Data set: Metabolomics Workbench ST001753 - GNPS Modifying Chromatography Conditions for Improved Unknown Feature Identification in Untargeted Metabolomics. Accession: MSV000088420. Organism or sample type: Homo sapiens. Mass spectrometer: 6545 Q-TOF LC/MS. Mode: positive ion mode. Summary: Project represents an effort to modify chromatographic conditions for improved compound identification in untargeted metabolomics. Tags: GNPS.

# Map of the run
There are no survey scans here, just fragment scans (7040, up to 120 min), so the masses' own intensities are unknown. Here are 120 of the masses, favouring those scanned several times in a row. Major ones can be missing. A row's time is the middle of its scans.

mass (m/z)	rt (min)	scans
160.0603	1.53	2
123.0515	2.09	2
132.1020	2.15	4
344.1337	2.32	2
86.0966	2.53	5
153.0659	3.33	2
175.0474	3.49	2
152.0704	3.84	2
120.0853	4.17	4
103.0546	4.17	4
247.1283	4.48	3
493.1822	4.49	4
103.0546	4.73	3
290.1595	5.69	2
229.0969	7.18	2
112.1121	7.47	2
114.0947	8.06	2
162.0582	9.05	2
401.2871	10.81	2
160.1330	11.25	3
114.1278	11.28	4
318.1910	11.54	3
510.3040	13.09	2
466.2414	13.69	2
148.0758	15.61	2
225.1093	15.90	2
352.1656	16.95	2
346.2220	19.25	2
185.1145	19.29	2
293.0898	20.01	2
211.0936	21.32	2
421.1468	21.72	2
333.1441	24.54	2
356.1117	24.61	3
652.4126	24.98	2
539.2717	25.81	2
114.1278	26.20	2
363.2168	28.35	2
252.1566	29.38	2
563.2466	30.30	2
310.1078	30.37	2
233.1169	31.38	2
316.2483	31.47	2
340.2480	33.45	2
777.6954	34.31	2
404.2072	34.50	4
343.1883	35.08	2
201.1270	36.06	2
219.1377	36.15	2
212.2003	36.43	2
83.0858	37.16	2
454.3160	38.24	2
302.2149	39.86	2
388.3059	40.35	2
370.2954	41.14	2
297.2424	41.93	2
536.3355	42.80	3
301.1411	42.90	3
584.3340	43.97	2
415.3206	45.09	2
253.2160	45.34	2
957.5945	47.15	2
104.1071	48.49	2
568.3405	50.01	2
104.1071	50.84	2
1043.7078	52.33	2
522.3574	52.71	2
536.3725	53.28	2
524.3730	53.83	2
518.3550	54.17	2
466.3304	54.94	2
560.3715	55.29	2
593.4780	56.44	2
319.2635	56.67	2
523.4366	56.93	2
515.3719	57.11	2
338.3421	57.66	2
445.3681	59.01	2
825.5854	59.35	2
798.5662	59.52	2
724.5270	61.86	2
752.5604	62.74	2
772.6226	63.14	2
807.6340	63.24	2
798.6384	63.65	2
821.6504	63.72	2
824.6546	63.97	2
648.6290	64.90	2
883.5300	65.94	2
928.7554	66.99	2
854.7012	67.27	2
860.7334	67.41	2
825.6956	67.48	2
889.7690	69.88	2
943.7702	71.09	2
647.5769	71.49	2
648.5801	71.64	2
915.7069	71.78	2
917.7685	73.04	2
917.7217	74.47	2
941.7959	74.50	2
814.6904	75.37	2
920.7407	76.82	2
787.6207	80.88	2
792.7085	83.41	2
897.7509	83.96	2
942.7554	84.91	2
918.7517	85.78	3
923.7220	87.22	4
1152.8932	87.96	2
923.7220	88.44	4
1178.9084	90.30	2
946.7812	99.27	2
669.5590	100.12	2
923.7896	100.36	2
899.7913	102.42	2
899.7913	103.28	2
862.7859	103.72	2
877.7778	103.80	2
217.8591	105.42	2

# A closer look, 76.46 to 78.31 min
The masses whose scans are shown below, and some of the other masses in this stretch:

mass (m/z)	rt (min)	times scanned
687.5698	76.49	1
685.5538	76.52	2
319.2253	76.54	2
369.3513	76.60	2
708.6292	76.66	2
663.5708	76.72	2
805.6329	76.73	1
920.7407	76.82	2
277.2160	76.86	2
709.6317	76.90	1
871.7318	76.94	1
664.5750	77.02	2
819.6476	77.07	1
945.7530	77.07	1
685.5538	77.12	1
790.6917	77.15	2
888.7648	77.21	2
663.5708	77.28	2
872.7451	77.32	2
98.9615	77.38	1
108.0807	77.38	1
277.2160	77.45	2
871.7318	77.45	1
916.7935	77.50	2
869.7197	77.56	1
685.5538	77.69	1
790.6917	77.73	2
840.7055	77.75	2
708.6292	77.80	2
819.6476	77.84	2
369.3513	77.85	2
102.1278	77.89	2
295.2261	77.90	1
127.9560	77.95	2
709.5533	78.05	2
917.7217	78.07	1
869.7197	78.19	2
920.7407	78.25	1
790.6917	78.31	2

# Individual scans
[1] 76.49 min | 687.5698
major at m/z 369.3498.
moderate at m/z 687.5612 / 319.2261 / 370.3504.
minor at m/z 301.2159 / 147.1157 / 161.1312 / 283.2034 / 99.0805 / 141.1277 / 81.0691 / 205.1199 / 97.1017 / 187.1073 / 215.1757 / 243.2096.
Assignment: Fragments with one fitting formula: 141.1277 C9H17O+, 99.0805 C6H11O+.

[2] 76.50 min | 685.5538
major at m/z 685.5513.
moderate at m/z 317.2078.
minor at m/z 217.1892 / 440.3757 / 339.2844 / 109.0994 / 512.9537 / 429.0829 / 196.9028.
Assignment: Tentatively the lipid CE 18:3;O (C45H74O3, [M+Na]+).
Peak assignments: 317.2078 = C18H30NaO3+; 685.5513 = C45H74NaO3+ (precursor)

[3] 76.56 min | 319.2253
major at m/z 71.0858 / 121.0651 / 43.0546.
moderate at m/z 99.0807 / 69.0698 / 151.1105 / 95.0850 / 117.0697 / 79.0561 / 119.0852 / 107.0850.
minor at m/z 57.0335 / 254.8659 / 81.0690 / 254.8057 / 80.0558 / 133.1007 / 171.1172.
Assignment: Tentative composition C20H31O3+.
Peak assignments: 43.0546 = C3H7+; 57.0335 = C3H5O+; 69.0698 = C5H9+; 71.0858 = C5H11+; 81.0690 = C6H9+; 95.0850 = C7H11+; 99.0807 = C6H11O+; 107.0850 = C8H11+; 117.0697 = C9H9+; 119.0852 = C9H11+; 121.0651 = C8H9O+ loss of C12H22O2; 133.1007 = C10H13+ loss of C10H18O3; 151.1105 = C10H15O+ loss of C10H16O2; 171.1172 = C13H15+ loss of C7H16O3

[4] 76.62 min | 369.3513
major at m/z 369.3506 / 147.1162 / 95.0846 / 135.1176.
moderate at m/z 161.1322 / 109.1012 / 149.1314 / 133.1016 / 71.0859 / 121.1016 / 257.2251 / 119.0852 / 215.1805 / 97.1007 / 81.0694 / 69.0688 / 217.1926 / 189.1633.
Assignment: Tentatively 5-beta-cholestan-3-beta,6-beta-diol, CC(C)CCCC(C)C1CCC2C3CC(O)C4CC(O)CCC4(C)C3CCC12C or a related isomer (C27H48O2, [M+H-2H2O]+).
Peak assignments: 69.0688 = C5H9+; 71.0859 = C5H11+; 81.0694 = C6H9+; 95.0846 = C7H11+; 97.1007 = C7H13+; 109.1012 = C8H13+; 119.0852 = C9H11+; 121.1016 = C9H13+; 133.1016 = C10H13+; 147.1162 = C11H15+; 149.1314 = C11H17+; 161.1322 = C12H17+; 189.1633 = C14H21+ loss of C13H24; 257.2251 = C19H29+ loss of C8H16; 369.3506 = C27H45+ (precursor)

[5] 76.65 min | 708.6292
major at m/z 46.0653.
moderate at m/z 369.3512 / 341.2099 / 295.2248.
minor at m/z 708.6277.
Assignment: Tentative formulas, best first: C47H82NO3+ 0.89. If C47H82NO3+: assigned product ions: 369.3512 C27H45+, 341.2099 C22H29O3+, 295.2248 C18H31O3+.

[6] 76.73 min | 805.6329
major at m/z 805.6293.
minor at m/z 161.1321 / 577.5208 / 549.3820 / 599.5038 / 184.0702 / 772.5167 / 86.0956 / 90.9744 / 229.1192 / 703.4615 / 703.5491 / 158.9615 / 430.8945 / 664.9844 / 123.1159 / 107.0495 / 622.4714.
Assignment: Fragments with one fitting formula: 161.1321 C12H17+, 123.1159 C9H15+, 107.0495 C7H7O+, 86.0956 C5H12N+. Commonly read as 86.0956 (leucine or isoleucine immonium), though other structures fit.

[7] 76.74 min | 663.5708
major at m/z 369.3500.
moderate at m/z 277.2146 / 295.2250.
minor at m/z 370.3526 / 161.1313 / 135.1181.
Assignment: Ion C45H75O3+, likely [M+H]+ of C45H74O3; structure open.
Peak assignments: 161.1313 = C12H17+; 277.2146 = C18H29O2+; 295.2250 = C18H31O3+; 369.3500 = C27H45+
Ranked candidates for C45H74O3 [M+H]+: CCCCCc1oc(CCCCCCC(=O)OC2CCC3(C)C(=CCC4C3CCC3(C)C(C(C)CCCC(C)C)CCC43)C2)c(C)c1C (14%); other (86%)

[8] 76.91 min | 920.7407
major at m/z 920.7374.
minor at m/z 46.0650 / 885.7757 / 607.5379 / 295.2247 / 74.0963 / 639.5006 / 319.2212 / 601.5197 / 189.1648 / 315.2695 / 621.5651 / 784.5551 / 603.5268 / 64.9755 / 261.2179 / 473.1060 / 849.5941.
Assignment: Fragments with one fitting formula: 74.0963 C4H12N+, 46.0650 C2H8N+.

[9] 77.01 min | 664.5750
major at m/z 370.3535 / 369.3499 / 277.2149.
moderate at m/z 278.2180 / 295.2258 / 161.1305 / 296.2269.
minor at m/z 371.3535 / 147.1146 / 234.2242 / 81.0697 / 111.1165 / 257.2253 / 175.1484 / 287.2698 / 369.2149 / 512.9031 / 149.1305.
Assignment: Fragments with one fitting formula: 111.1165 C8H15+, 81.0697 C6H9+.

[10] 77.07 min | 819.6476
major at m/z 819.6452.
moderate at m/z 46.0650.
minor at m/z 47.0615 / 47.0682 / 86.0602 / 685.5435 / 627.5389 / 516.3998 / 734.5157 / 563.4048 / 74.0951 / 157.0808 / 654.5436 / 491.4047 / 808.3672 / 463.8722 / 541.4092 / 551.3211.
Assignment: Fragments with one fitting formula: 86.0602 C4H8NO+, 46.0650 C2H8N+.

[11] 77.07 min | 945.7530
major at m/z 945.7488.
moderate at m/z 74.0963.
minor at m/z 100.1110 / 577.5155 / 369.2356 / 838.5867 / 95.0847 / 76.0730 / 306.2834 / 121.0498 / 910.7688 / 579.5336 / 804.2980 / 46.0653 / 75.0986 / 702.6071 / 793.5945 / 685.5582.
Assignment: Fragments with one fitting formula: 95.0847 C7H11+, 74.0963 C4H12N+, 46.0653 C2H8N+.

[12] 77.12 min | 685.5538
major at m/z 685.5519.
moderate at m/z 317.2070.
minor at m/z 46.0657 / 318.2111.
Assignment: Probably CE 18:3;O, C45H74O3, as [M+Na]+.
Peak assignments: 317.2070 = C18H30NaO3+; 685.5519 = C45H74NaO3+ (precursor)

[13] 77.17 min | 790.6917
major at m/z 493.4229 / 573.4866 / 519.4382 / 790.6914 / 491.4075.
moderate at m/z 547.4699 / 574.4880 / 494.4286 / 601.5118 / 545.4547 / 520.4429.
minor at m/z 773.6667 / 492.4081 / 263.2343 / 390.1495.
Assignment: Lipid: TG 46:3 (C49H88O6, [M+NH4]+).
Peak assignments: 491.4075 = C31H55O4+; 493.4229 = C31H57O4+; 519.4382 = C33H59O4+; 545.4547 = C35H61O4+; 547.4699 = C35H63O4+; 573.4866 = C37H65O4+; 773.6667 = C49H89O6+ loss of NH3; 790.6914 = C49H92NO6+ (precursor)

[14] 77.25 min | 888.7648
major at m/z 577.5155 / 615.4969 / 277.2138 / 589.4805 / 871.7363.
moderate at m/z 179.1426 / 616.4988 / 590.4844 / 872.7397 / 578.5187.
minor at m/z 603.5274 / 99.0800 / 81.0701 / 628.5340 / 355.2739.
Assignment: Ion C55H102NO7+, likely [M+NH4]+ of C55H98O7; structure open. Class: Glycerolipids.
Peak assignments: 81.0701 = C6H9+; 99.0800 = C6H11O+; 179.1426 = C12H19O+; 577.5155 = C37H69O4+; 589.4805 = C37H65O5+; 615.4969 = C39H67O5+; 871.7363 = C55H99O7+ loss of NH3

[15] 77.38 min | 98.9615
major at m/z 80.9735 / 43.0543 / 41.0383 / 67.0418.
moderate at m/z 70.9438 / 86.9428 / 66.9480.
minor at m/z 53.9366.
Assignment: Likely inorganic or metal-containing ion. This scan alone may not settle the call.

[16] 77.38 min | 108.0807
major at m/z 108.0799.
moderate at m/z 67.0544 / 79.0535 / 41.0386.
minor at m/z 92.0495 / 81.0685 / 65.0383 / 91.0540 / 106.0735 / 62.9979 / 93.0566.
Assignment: Tentative: 2,6-Dimethylpyridine (C7H9N, [M+H]+), Cc1cccc(C)n1, or a close isomer. The spectrum does not separate it from 3,5-Dimethylpyridine (Cc1cncc(C)c1).
Peak assignments: 41.0386 = C3H5+ loss of C4H5N; 65.0383 = C5H5+ loss of C2H5N; 67.0544 = C5H7+ loss of C2H3N; 79.0535 = C6H7+ loss of CH3N; 92.0495 = C6H6N+ loss of CH4; 93.0566 = C6H7N+•

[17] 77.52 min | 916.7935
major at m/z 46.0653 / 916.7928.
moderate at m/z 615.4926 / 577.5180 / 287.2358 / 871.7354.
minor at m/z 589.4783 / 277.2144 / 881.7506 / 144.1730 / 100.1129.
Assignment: Tentative composition C57H106NO7+.
Peak assignments: 277.2144 = C18H29O2+; 287.2358 = C20H31O+; 577.5180 = C37H69O4+; 871.7354 = C55H99O7+ loss of C2H7N; 916.7928 = C57H106NO7+ (precursor)

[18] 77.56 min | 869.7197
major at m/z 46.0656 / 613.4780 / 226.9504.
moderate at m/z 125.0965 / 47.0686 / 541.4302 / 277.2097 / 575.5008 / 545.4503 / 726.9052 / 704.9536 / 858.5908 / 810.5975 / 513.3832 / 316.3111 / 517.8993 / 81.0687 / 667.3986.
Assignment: Fragments with one fitting formula: 125.0965 C8H13O+, 46.0656 C2H8N+.

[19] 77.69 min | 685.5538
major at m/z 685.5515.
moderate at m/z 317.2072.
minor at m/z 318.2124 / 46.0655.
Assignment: Probably CE 18:3;O, C45H74O3, as [M+Na]+.
Peak assignments: 317.2072 = C18H30NaO3+; 685.5515 = C45H74NaO3+ (precursor)

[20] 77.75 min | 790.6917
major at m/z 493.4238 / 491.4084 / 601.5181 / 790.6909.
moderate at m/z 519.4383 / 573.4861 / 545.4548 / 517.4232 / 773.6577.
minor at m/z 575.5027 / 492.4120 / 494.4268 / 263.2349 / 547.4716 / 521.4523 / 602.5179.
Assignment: triacylglycerol; TG 46:3; C49H88O6; [M+NH4]+. Sum composition; the individual chains are not resolved.
Peak assignments: 491.4084 = C31H55O4+; 493.4238 = C31H57O4+; 517.4232 = C33H57O4+; 519.4383 = C33H59O4+; 545.4548 = C35H61O4+; 547.4716 = C35H63O4+; 573.4861 = C37H65O4+; 575.5027 = C37H67O4+; 601.5181 = C39H69O4+ loss of C10H23NO2; 790.6909 = C49H92NO6+ (precursor)

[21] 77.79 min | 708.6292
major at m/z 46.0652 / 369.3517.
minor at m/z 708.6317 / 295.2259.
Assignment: Tentative formulas, best first: C47H82NO3+ 0.89. If C47H82NO3+: assigned ions: 369.3517 C27H45+, 295.2259 C18H31O3+.

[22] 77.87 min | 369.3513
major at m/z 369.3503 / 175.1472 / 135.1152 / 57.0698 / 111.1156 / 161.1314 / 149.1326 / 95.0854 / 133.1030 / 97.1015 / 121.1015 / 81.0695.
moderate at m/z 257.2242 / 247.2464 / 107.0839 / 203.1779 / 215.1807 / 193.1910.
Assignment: The ion is C27H45+.

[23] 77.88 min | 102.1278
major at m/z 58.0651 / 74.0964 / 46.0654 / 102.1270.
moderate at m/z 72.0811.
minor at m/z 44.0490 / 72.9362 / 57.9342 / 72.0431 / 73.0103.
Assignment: Tentatively Triethylamine, CCN(CC)CC or a related isomer (C6H15N, [M+H]+).
Peak assignments: 44.0490 = C2H6N+ loss of C4H10; 46.0654 = C2H8N+ loss of C4H8; 58.0651 = C3H8N+ loss of C3H8; 72.0811 = C4H10N+ loss of C2H6; 74.0964 = C4H12N+ loss of C2H4; 102.1270 = C6H16N+ (precursor)
Ranked candidates for C6H15N [M+H]+: Triethylamine, CCN(CC)CC (47%); other (53%)

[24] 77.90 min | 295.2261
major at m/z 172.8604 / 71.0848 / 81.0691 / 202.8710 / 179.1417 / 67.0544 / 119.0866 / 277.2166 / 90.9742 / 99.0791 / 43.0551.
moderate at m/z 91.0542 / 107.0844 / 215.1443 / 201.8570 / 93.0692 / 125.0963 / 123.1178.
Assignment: Fragments with one fitting formula: 125.0963 C8H13O+, 93.0692 C7H9+, 91.0542 C7H7+, 81.0691 C6H9+, 71.0848 C5H11+, 67.0544 C5H7+. Commonly read as 91.0542 (benzyl or tropylium), though other structures fit.

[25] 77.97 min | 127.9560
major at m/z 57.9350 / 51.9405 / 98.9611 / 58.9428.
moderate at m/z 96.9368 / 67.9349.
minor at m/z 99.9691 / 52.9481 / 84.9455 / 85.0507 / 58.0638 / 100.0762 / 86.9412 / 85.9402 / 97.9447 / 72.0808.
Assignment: Likely inorganic or metal-containing ion.

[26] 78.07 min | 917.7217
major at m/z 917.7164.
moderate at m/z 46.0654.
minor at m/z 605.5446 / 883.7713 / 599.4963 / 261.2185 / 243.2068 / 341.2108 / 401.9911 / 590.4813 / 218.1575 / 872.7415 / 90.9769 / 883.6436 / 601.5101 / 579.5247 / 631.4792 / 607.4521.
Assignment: Fragments with one fitting formula: 46.0654 C2H8N+.

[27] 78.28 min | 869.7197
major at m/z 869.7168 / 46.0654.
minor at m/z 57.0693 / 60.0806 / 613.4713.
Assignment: Fragments with one fitting formula: 60.0806 C3H10N+, 57.0693 C4H9+, 46.0654 C2H8N+.

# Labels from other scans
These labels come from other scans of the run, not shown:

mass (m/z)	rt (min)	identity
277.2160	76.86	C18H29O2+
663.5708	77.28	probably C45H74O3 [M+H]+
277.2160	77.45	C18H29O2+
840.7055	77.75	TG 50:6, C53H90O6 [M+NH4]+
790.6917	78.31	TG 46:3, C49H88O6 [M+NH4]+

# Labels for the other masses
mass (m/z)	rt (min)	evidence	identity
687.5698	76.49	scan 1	unlabelled
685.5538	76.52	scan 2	tentatively CE 18:3;O, C45H74O3 [M+Na]+
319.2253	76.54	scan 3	tentatively C20H31O3+
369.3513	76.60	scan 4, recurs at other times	tentatively 5-beta-cholestan-3-beta,6-beta-diol or an isomer, C27H48O2 [M+H-2H2O]+ (perhaps background, or a peak's tail)
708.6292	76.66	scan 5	unlabelled
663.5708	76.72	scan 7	probably C45H74O3 [M+H]+
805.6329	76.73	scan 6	unlabelled
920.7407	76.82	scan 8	unlabelled
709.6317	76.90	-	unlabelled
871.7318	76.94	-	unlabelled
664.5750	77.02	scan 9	unlabelled
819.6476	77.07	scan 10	unlabelled
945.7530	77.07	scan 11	unlabelled
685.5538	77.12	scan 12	likely CE 18:3;O, C45H74O3 [M+Na]+
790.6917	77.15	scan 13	TG 46:3, C49H88O6 [M+NH4]+
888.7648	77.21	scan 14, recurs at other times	probably C55H98O7 [M+NH4]+ (perhaps background, or a peak's tail)
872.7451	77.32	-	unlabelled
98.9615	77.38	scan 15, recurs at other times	probably an inorganic or metal-containing ion (perhaps background, or a peak's tail)
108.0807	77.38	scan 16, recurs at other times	tentatively 2,6-Dimethylpyridine or an isomer, C7H9N [M+H]+, usually a lab contaminant (perhaps background, or a peak's tail)
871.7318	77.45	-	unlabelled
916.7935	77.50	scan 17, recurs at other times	tentatively C57H106NO7+ (perhaps background, or a peak's tail)
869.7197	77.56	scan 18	unlabelled
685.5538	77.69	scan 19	likely CE 18:3;O, C45H74O3 [M+Na]+
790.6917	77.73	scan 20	TG 46:3, C49H88O6 [M+NH4]+
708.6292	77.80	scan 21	unlabelled
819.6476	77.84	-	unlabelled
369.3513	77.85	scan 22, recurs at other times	probably C27H45+ (perhaps background, or a peak's tail)
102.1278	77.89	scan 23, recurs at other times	tentatively Triethylamine or an isomer, C6H15N [M+H]+, usually a lab contaminant (perhaps background, or a peak's tail)
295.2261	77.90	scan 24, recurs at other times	unlabelled (perhaps background, or a peak's tail)
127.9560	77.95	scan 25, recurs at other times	probably an inorganic or metal-containing ion (perhaps background, or a peak's tail)
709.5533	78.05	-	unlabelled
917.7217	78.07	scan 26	unlabelled
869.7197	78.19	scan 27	unlabelled
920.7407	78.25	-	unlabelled